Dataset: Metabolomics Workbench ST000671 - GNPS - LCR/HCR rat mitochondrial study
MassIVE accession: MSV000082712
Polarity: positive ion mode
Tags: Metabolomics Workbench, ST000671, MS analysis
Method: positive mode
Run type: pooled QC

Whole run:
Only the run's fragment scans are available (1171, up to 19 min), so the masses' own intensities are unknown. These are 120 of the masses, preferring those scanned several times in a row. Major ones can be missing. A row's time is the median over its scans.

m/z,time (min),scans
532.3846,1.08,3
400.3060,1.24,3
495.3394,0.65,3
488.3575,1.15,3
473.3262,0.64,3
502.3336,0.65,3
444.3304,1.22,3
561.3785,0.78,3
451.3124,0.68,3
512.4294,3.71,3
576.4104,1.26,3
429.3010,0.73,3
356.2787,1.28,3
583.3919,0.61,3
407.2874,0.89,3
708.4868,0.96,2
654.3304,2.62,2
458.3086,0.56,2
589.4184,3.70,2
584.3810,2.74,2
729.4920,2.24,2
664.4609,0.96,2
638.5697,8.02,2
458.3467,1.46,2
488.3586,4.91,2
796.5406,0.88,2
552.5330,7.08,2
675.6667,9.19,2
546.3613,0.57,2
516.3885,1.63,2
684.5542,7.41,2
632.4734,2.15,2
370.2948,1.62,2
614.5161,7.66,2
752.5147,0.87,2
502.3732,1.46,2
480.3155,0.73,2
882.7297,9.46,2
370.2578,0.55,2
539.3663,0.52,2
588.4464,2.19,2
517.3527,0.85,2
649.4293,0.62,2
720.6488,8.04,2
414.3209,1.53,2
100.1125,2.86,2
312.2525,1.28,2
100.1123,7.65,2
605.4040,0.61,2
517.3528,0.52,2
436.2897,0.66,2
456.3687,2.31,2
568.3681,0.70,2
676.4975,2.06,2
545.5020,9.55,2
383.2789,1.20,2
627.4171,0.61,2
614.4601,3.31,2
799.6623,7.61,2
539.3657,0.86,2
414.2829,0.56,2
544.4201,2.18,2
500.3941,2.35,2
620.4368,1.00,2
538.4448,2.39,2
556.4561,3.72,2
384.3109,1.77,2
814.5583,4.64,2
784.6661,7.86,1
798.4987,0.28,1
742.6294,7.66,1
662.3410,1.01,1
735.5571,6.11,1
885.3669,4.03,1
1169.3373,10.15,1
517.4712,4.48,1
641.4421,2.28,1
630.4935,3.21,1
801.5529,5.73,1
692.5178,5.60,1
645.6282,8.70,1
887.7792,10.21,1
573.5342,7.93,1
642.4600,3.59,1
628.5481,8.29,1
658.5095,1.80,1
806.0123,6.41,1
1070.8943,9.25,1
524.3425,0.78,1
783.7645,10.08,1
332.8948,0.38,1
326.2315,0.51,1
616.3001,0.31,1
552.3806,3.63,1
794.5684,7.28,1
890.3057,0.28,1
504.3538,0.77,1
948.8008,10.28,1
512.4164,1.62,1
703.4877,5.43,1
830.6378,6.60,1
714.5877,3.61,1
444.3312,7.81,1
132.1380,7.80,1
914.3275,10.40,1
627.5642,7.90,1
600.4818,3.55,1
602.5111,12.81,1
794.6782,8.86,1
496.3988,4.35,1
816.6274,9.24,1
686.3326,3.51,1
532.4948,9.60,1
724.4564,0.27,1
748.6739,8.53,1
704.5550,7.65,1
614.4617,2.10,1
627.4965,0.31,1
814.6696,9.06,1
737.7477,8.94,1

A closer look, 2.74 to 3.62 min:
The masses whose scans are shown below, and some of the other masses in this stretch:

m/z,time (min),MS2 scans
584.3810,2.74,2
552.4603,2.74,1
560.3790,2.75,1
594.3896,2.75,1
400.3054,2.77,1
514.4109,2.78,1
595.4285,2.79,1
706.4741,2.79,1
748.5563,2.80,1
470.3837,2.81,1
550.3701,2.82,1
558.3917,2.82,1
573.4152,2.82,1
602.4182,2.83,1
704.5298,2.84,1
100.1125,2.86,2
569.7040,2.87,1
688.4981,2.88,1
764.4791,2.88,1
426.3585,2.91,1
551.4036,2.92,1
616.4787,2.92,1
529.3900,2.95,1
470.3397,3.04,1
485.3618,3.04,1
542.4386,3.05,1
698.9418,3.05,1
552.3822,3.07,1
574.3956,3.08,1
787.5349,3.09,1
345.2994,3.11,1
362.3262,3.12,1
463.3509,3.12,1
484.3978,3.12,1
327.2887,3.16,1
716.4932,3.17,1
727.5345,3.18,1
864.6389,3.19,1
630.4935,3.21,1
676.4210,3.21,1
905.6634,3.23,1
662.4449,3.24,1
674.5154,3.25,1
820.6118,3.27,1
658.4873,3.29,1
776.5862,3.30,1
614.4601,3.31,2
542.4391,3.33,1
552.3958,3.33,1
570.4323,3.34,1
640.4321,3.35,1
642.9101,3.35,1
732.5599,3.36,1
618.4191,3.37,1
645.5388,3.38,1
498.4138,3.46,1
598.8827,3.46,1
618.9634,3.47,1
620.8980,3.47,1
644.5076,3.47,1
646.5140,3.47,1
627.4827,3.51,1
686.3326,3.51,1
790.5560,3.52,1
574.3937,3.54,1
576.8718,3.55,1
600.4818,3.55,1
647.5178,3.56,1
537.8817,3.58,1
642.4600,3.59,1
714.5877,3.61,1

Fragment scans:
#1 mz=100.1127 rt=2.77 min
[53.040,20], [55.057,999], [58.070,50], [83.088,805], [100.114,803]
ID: Ion formula C6H14N+; adduct and structure open.

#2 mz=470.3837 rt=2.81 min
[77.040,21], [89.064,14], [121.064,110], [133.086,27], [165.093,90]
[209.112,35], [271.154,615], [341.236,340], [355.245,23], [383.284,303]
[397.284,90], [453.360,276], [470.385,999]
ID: Best ion formula, uncertain: C27H52NO5+.
Peaks:
- 470.385: precursor
- 453.360: C27H49O5+ (loss of NH3)
- 271.154: C14H23O5+
- 121.064: C8H9O+

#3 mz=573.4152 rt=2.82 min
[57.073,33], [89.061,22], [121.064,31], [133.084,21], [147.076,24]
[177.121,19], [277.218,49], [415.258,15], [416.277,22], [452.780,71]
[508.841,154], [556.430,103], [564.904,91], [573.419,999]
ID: Small ions: 147.076 C5H11N2O3+, 89.061 C4H9O2+. No confident formula. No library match.

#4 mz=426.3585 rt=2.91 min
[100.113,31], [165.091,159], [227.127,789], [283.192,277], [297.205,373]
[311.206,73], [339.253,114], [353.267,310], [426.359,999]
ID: Best ion formula, uncertain: C25H48NO4+.
Peaks:
- 426.359: precursor
- 353.267: C21H37O4+ (loss of C4H11N)
- 339.253: C20H35O4+ (loss of C5H13N)
- 297.205: C17H29O4+
- 283.192: C16H27O4+
- 227.127: C12H19O4+
- 165.091: C10H13O2+

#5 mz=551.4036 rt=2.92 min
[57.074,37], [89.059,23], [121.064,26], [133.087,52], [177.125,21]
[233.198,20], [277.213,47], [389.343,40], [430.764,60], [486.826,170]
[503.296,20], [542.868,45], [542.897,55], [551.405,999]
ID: Small ions: 133.087 C6H13O3+, 89.059 C4H9O2+. No confident formula. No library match.

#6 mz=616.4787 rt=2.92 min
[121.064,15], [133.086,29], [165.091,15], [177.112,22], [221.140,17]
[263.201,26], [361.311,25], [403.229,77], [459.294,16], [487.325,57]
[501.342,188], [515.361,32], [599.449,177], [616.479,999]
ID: Ion C34H66NO8+, likely [M+NH4]+ of C34H62O8; structure open. Likely class: Benzene and substituted derivatives.
Peaks:
- 616.479: precursor
- 599.449: C34H63O8+ (loss of NH3)
- 515.361: C28H51O8+
- 501.342: C27H49O8+
- 487.325: C26H47O8+
- 459.294: C24H43O8+
- 263.201: C17H27O2+
- 165.091: C10H13O2+
- 121.064: C8H9O+

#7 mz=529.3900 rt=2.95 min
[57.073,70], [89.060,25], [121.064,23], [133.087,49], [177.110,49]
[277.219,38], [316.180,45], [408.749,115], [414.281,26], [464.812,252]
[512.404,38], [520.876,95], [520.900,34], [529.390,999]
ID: Small ions: 133.087 C6H13O3+, 89.060 C4H9O2+. No confident formula. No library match.

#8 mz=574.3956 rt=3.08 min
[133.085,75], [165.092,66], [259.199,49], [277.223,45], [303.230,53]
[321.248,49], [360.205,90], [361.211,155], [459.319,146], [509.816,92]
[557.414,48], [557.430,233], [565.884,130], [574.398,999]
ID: Small ions: 165.092 C10H13O2+. No confident formula. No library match.

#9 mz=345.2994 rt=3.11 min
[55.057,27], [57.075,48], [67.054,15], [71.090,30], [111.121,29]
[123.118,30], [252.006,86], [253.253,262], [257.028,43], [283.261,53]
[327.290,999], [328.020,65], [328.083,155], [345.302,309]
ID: A weak lead: MG 17:0, C20H40O4, [M+H]+. This scan alone may not settle the call.
Peaks:
- 345.302: precursor
- 327.290: C20H39O3+ (loss of H2O)
- 253.253: C17H33O+ (loss of C3H8O3)

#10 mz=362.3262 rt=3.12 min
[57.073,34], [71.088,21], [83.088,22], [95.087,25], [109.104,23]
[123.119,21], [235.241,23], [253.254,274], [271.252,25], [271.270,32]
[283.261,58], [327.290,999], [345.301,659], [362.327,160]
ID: Elutes with scan 9, and together they fit one molecule, C20H40O4, as [M+H]+ there and [M+NH4]+ here. Probably MG 17:0, C20H40O4, as [M+NH4]+.
Peaks:
- 362.327: precursor
- 345.301: C20H41O4+ (loss of NH3)
- 327.290: C20H39O3+ (loss of H2O + NH3)
- 253.254: C17H33O+

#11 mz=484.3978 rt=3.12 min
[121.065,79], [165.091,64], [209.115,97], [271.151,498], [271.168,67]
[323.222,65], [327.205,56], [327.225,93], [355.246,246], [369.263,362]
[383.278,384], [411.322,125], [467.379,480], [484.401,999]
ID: Ion formula C28H54NO5+; adduct and structure open. This scan alone may not settle the call.

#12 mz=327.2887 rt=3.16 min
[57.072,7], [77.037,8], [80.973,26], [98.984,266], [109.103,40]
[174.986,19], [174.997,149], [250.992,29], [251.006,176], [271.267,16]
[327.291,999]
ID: Best ion formula, uncertain: C20H39O3+. The call may need more than this one scan.

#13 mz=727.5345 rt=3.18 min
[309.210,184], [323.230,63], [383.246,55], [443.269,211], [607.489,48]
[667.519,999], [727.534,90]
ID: Losses from the precursor: C2H4O2 to 667.519. Candidate ion formulas, none certain: C40H76N2O7P+ 0.16. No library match.

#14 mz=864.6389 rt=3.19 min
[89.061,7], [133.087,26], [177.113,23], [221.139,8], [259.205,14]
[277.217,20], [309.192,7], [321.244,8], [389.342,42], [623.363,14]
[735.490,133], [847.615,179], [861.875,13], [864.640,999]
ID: Ion C46H90NO13+, likely [M+NH4]+ of C46H86O13; structure open.
Peaks:
- 864.640: precursor
- 847.615: C46H87O13+ (loss of NH3)
- 735.490: C38H71O13+
- 623.363: C30H55O13+
- 389.342: C26H45O2+
- 321.244: C20H33O3+
- 309.192: C14H29O7+
- 277.217: C18H29O2+
- 259.205: C18H27O+
Structure candidates for C46H86O13 [M+NH4]+, most likely first:
- CC(C)(C)CC(C)(C)c1ccc(OCCOCCOCCOCCOCCOCCOCCOCCOCCOCCOCCOCCO)c(C(C)(C)CC(C)(C)C)c1 (in silico), p=0.19
- something else, p=0.81

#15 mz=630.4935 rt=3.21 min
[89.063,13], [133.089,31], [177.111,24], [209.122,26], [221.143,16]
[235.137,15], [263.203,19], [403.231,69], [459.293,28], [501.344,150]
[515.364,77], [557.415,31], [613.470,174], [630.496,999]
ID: Ion C35H68NO8+, likely [M+NH4]+ of C35H64O8; structure open.
Peaks:
- 630.496: precursor
- 613.470: C35H65O8+ (loss of NH3)
- 501.344: C27H49O8+
- 459.293: C24H43O8+
- 403.231: C20H35O8+
- 263.203: C17H27O2+

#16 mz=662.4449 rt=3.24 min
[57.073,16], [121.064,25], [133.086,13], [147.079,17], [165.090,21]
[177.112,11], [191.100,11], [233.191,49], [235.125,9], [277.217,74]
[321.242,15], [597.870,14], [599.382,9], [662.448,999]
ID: Ion C34H64NO11+, likely [M+NH4]+ of C34H60O11; structure open.
Peaks:
- 662.448: precursor
- 599.382: C32H55O10+
- 321.242: C20H33O3+
- 277.217: C18H29O2+
- 233.191: C16H25O+
- 177.112: C8H17O4+
- 133.086: C6H13O3+
- 121.064: C8H9O+
Structure candidates for C34H60O11 [M+NH4]+, most likely first:
- CCCCCCCCc1ccc(OCCOCCOCCOCCOCCOCCOCCOCCOCCC(=O)OC)cc1, p=0.41
- CCCCCCCCc1ccc(OCCOCCOCCOCCOCCOCCOCCOCCOCCOC(C)=O)cc1, p=0.08
- CCCCCCCCc1ccc(OCCOCCOCCOCCOCCOCCOCCOCCOCCOCC=O)cc1, p=0.04
- COC(=O)CCOCCOCCOCCOCCOCCOCCOCCOCCOc1ccc(C(C)(C)CC(C)(C)C)cc1 (in silico), p=0.03
- something else, p=0.44

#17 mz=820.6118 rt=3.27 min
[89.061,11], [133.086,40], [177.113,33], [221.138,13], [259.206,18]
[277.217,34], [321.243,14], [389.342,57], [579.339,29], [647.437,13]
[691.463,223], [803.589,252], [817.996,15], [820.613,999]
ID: Ion C44H86NO12+, likely [M+NH4]+ of C44H82O12; structure open.
Peaks:
- 820.613: precursor
- 803.589: C44H83O12+ (loss of NH3)
- 691.463: C36H67O12+
- 647.437: C34H63O11+
- 579.339: C28H51O12+
- 389.342: C26H45O2+
- 321.243: C20H33O3+
- 277.217: C18H29O2+
- 259.206: C18H27O+
Structure candidates for C44H82O12 [M+NH4]+, most likely first:
- CC(C)(C)CC(C)(C)c1ccc(OCCOCCOCCOCCOCCOCCOCCOCCOCCOCCOCCO)c(C(C)(C)CC(C)(C)C)c1 (in silico), p=0.15
- something else, p=0.85

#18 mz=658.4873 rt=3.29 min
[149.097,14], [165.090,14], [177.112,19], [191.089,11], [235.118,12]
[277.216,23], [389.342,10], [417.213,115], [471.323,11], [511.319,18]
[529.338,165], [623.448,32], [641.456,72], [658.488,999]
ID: Ion C36H68NO9+, likely [M+NH4]+ of C36H64O9; structure open.
Peaks:
- 658.488: precursor
- 529.338: C28H49O9+
- 417.213: C20H33O9+
- 389.342: C26H45O2+
- 277.216: C18H29O2+
- 235.118: C10H19O6+
- 165.090: C10H13O2+
- 149.097: C10H13O+

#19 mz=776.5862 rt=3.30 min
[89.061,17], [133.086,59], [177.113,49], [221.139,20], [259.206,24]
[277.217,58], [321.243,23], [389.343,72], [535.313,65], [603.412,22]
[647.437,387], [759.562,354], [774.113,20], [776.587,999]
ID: Best ion formula, uncertain: C42H82NO11+.
Peaks:
- 776.587: precursor
- 759.562: C42H79O11+ (loss of NH3)
- 647.437: C34H63O11+
- 603.412: C32H59O10+
- 535.313: C26H47O11+
- 389.343: C26H45O2+
- 321.243: C20H33O3+
- 277.217: C18H29O2+
- 259.206: C18H27O+
Structure candidates for C42H78O11 [M+NH4]+, most likely first:
- CC(C)(C)CC(C)(C)c1ccc(OCCOCCOCCOCCOCCOCCOCCOCCOCCOCCO)c(C(C)(C)CC(C)(C)C)c1 (in silico), p=0.17
- something else, p=0.83

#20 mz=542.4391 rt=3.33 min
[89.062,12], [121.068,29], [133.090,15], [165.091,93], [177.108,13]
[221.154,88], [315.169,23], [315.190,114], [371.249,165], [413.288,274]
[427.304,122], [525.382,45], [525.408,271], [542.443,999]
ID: Best ion formula, uncertain: C31H60NO6+.

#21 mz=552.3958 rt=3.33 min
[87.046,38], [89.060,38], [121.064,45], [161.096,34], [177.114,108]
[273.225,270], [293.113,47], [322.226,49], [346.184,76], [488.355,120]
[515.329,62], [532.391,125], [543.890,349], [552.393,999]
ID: Losses from the precursor: HF to 532.391. Small ions: 89.060 C4H9O2+. No confident formula. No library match.

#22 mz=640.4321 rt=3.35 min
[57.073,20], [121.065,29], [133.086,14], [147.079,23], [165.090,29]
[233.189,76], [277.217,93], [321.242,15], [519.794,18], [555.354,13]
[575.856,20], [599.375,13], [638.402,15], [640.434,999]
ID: Candidate ion formulas, none certain: C42H58NO4+ 0.08. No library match.

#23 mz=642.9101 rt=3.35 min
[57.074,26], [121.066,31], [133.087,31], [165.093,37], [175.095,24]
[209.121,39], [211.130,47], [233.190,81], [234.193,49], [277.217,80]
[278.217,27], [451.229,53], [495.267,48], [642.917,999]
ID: Small ions: 133.087 C6H13O3+, 121.066 C8H9O+. No confident formula. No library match.

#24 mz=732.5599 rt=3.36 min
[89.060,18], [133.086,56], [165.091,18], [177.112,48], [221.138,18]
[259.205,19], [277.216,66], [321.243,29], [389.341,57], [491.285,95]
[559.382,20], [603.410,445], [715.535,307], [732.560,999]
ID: [M+NH4]+ of C40H74O10; best candidate, uncertain: CC(C)(C)CC(C)(C)c1ccc(OCCOCCOCCOCCOCCOCCOCCOCCOCCO)c(C(C)(C)CC(C)(C)C)c1. Likely class: Benzene and substituted derivatives.
Peaks:
- 732.560: precursor
- 715.535: C40H75O10+ (loss of NH3)
- 603.410: C32H59O10+
- 559.382: C30H55O9+
- 491.285: C24H43O10+
- 389.341: C26H45O2+
- 321.243: C20H33O3+
- 277.216: C18H29O2+
- 259.205: C18H27O+
- 165.091: C10H13O2+
Structure candidates for C40H74O10 [M+NH4]+, most likely first:
- CC(C)(C)CC(C)(C)c1ccc(OCCOCCOCCOCCOCCOCCOCCOCCOCCO)c(C(C)(C)CC(C)(C)C)c1, p=0.68
- something else, p=0.32

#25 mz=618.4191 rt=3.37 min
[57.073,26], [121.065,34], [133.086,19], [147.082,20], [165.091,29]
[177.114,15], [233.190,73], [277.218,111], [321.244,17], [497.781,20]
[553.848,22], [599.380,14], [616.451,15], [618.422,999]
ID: Ion C32H60NO10+, likely [M+NH4]+ of C32H56O10; structure open.
Peaks:
- 618.422: precursor
- 321.244: C20H33O3+
- 277.218: C18H29O2+
- 233.190: C16H25O+
- 177.114: C11H15NO+•
- 165.091: C10H13O2+
- 133.086: C6H13O3+
- 121.065: C8H9O+
Structure candidates for C32H56O10 [M+NH4]+, most likely first:
- CCCCCCCCc1ccc(OCCOCCOCCOCCOCCOCCOCCOCCC(=O)OC)cc1, p=0.30
- COC(=O)CCOCCOCCOCCOCCOCCOCCOCCOc1ccc(C(C)(C)CC(C)(C)C)cc1 (in silico), p=0.06
- CCCCCCCCc1ccc(OCCOCCOCCOCCOCCOCCOCCOCCOC(C)=O)cc1, p=0.06
- something else, p=0.58

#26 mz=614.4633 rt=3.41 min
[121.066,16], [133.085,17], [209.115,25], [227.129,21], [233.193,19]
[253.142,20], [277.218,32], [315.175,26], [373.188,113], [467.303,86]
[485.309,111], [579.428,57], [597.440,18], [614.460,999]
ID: Losses from the precursor: NH3 to 597.440, H2O + NH3 to 579.428. Small ions: 121.066 C8H9O+. No confident formula. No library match.

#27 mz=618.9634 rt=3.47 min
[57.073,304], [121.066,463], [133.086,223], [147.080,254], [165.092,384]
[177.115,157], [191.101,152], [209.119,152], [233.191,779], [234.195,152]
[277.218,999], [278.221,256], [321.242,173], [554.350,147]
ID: No confident formula. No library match.

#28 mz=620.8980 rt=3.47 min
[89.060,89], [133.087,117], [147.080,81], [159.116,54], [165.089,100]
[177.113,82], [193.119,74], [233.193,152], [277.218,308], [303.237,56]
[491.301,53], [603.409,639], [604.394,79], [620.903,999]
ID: Small ions: 133.087 C6H13O3+, 89.060 C4H9O2+. No confident formula. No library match.

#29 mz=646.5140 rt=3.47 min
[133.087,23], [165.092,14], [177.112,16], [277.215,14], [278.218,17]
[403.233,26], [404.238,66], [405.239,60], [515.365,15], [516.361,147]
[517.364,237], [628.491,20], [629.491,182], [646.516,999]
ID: Best ion formula, uncertain: C36H70NO8+. Likely class: Benzene and substituted derivatives. What was isolated is the M+2 isotope of that ion.

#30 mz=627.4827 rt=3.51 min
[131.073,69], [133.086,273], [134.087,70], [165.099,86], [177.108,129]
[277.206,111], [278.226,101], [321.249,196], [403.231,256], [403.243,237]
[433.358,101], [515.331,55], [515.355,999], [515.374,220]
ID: Best ion formula, uncertain: C36H67O8+. This ion alone may not settle the call.
Peaks:
- 515.355: C28H51O8+
- 403.231: C20H35O8+
- 278.226: C18H30O2+•

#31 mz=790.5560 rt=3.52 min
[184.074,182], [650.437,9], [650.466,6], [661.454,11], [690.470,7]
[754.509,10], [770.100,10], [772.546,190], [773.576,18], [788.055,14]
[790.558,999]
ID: Best ion formula, uncertain: C42H81NO10P+. Likely class: Glycerophospholipids.
Peaks:
- 790.558: precursor
- 772.546: C42H79NO9P+ (loss of H2O)
- 650.437: C33H65NO9P+
- 184.074: C5H15NO4P+

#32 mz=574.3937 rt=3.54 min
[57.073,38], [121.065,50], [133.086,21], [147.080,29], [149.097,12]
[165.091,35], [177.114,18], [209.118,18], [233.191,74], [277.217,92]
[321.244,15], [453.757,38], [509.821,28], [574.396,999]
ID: Best ion formula, uncertain: C30H56NO9+.
Peaks:
- 574.396: precursor
- 321.244: C20H33O3+
- 277.217: C18H29O2+
- 233.191: C16H25O+
- 209.118: C12H17O3+
- 177.114: C11H15NO+•
- 165.091: C10H13O2+
- 149.097: C10H13O+
- 147.080: C10H11O+
- 133.086: C6H13O3+
- 121.065: C8H9O+
Structure candidates for C30H52O9 [M+NH4]+, most likely first:
- CCCCCCCCc1ccc(OCCOCCOCCOCCOCCOCCOCCC(=O)OC)cc1, p=0.11
- CCCCCCCCc1ccc(OCCOCCOCCOCCOCCOCCOCCOCC=O)cc1, p=0.07
- CCCCCCCCCc1ccc(OCCOCCOCCOCCOCCOCCOCCC(=O)O)cc1, p=0.05
- COC(=O)CCOCCOCCOCCOCCOCCOCCOc1ccc(C(C)(C)CC(C)(C)C)cc1 (in silico), p=0.05
- something else, p=0.72

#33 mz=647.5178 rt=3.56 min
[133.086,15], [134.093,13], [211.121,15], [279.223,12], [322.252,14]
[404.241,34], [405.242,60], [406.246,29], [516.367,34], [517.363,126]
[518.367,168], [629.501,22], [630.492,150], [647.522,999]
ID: Losses from the precursor: NH3 to 630.492. Candidate ion formulas, none certain: C35H71N2O8+ 0.76. Top candidate: [M+NH4]+ of C35H67NO8. Assuming C35H71N2O8+: fragment formulas: 630.492 C35H68NO8+, 518.367 C27H52NO8+, 322.252 C23H32N+. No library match.

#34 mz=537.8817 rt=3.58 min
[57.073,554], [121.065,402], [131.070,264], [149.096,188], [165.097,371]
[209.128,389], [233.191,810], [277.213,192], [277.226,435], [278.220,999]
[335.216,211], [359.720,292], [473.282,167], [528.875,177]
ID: No confident formula. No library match.

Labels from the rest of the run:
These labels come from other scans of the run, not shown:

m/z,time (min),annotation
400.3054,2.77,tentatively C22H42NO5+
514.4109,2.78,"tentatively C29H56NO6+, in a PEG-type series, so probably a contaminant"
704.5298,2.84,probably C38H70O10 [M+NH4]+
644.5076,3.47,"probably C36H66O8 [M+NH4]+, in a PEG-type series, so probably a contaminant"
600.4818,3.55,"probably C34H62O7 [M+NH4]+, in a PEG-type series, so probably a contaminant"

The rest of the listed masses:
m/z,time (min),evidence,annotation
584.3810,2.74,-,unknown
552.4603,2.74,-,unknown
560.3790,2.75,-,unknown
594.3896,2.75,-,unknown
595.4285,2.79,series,"likely a PEG-type polymer or detergent, one of a series with steps of C2H4O"
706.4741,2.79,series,"likely a PEG-type polymer or detergent, one of a series with steps of C2H4O"
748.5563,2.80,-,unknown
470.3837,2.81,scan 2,"tentatively C27H52NO5+, in a PEG-type series, so probably a contaminant"
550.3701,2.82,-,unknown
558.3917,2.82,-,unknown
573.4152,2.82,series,"likely a PEG-type polymer or detergent, one of a series with steps of C2H4O"
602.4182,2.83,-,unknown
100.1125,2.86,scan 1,probably C6H14N+
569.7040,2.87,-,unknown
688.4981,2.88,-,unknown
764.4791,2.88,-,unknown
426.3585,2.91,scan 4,"tentatively C25H48NO4+, in a PEG-type series, so probably a contaminant"
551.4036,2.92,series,"likely a PEG-type polymer or detergent, one of a series with steps of C2H4O"
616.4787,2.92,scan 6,"probably C34H62O8 [M+NH4]+, in a PEG-type series, so probably a contaminant"
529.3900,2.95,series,"likely a PEG-type polymer or detergent, one of a series with steps of C2H4O"
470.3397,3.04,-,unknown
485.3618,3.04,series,"likely a PEG-type polymer or detergent, one of a series with steps of C2H4O"
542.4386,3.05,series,"likely a PEG-type polymer or detergent, one of a series with steps of C2H4O"
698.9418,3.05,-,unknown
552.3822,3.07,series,"likely a PEG-type polymer or detergent, one of a series with steps of C2H4O"
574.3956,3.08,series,"likely a PEG-type polymer or detergent, one of a series with steps of C2H4O"
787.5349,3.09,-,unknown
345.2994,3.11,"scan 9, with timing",probably [M+H]+ of the molecule that gives 362.3262 (likely MG 17:0)
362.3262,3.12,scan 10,"likely MG 17:0, C20H40O4 [M+NH4]+"
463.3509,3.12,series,"likely a PEG-type polymer or detergent, one of a series with steps of C2H4O"
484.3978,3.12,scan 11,"probably C28H54NO5+, in a PEG-type series, so probably a contaminant"
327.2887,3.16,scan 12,tentatively C20H39O3+
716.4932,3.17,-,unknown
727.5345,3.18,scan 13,unknown
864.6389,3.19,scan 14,"probably C46H86O13 [M+NH4]+, in a PEG-type series, so probably a contaminant"
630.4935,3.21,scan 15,"probably C35H64O8 [M+NH4]+, in a PEG-type series, so probably a contaminant"
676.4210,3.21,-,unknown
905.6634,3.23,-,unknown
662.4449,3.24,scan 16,"probably C34H60O11 [M+NH4]+, in a PEG-type series, so probably a contaminant"
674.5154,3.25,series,"likely a PEG-type polymer or detergent, one of a series with steps of C2H4O"
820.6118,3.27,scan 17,"probably C44H82O12 [M+NH4]+, in a PEG-type series, so probably a contaminant"
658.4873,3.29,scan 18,probably C36H64O9 [M+NH4]+
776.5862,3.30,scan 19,"tentatively C42H82NO11+, in a PEG-type series, so probably a contaminant"
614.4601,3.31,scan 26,unknown
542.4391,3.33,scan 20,"tentatively C31H60NO6+, in a PEG-type series, so probably a contaminant"
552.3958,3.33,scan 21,unknown
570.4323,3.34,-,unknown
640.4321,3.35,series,"likely a PEG-type polymer or detergent, one of a series with steps of C2H4O"
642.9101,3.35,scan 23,unknown
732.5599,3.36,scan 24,"tentatively CC(C)(C)CC(C)(C)c1ccc(OCCOCCOCCOCCOCCOCCOCCOCCOCCO)c(C(C)(C)CC(C)(C)C)c1, C40H74O10 [M+NH4]+, usually a lab contaminant"
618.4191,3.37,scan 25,"probably C32H56O10 [M+NH4]+, in a PEG-type series, so probably a contaminant"
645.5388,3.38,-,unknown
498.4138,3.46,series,"likely a PEG-type polymer or detergent, one of a series with steps of C2H4O"
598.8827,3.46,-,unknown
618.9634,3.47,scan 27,unknown
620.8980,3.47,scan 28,unknown
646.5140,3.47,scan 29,perhaps an isotope peak of C36H70NO8+
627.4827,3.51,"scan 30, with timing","probably [M+H]+ of the molecule that gives 644.5076 (C36H66O8), in a PEG-type series, so probably a contaminant"
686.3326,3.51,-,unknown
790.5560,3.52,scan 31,tentatively C42H81NO10P+
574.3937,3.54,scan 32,"tentatively C30H56NO9+, in a PEG-type series, so probably a contaminant"
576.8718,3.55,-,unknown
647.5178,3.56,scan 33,unknown
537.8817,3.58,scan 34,unknown
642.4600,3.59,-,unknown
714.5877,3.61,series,"likely a PEG-type polymer or detergent, one of a series with steps of C2H4O"

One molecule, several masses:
- At 3.12 min, 2 masses probably come from one molecule, likely MG 17:0 (C20H40O4): 362.3262 [M+NH4]+ and 345.2994 [M+H]+.
- At 3.47 min, 2 masses probably come from one molecule, C36H66O8, in a PEG-type series, so probably a contaminant: 644.5076 [M+NH4]+ and 627.4827 [M+H]+.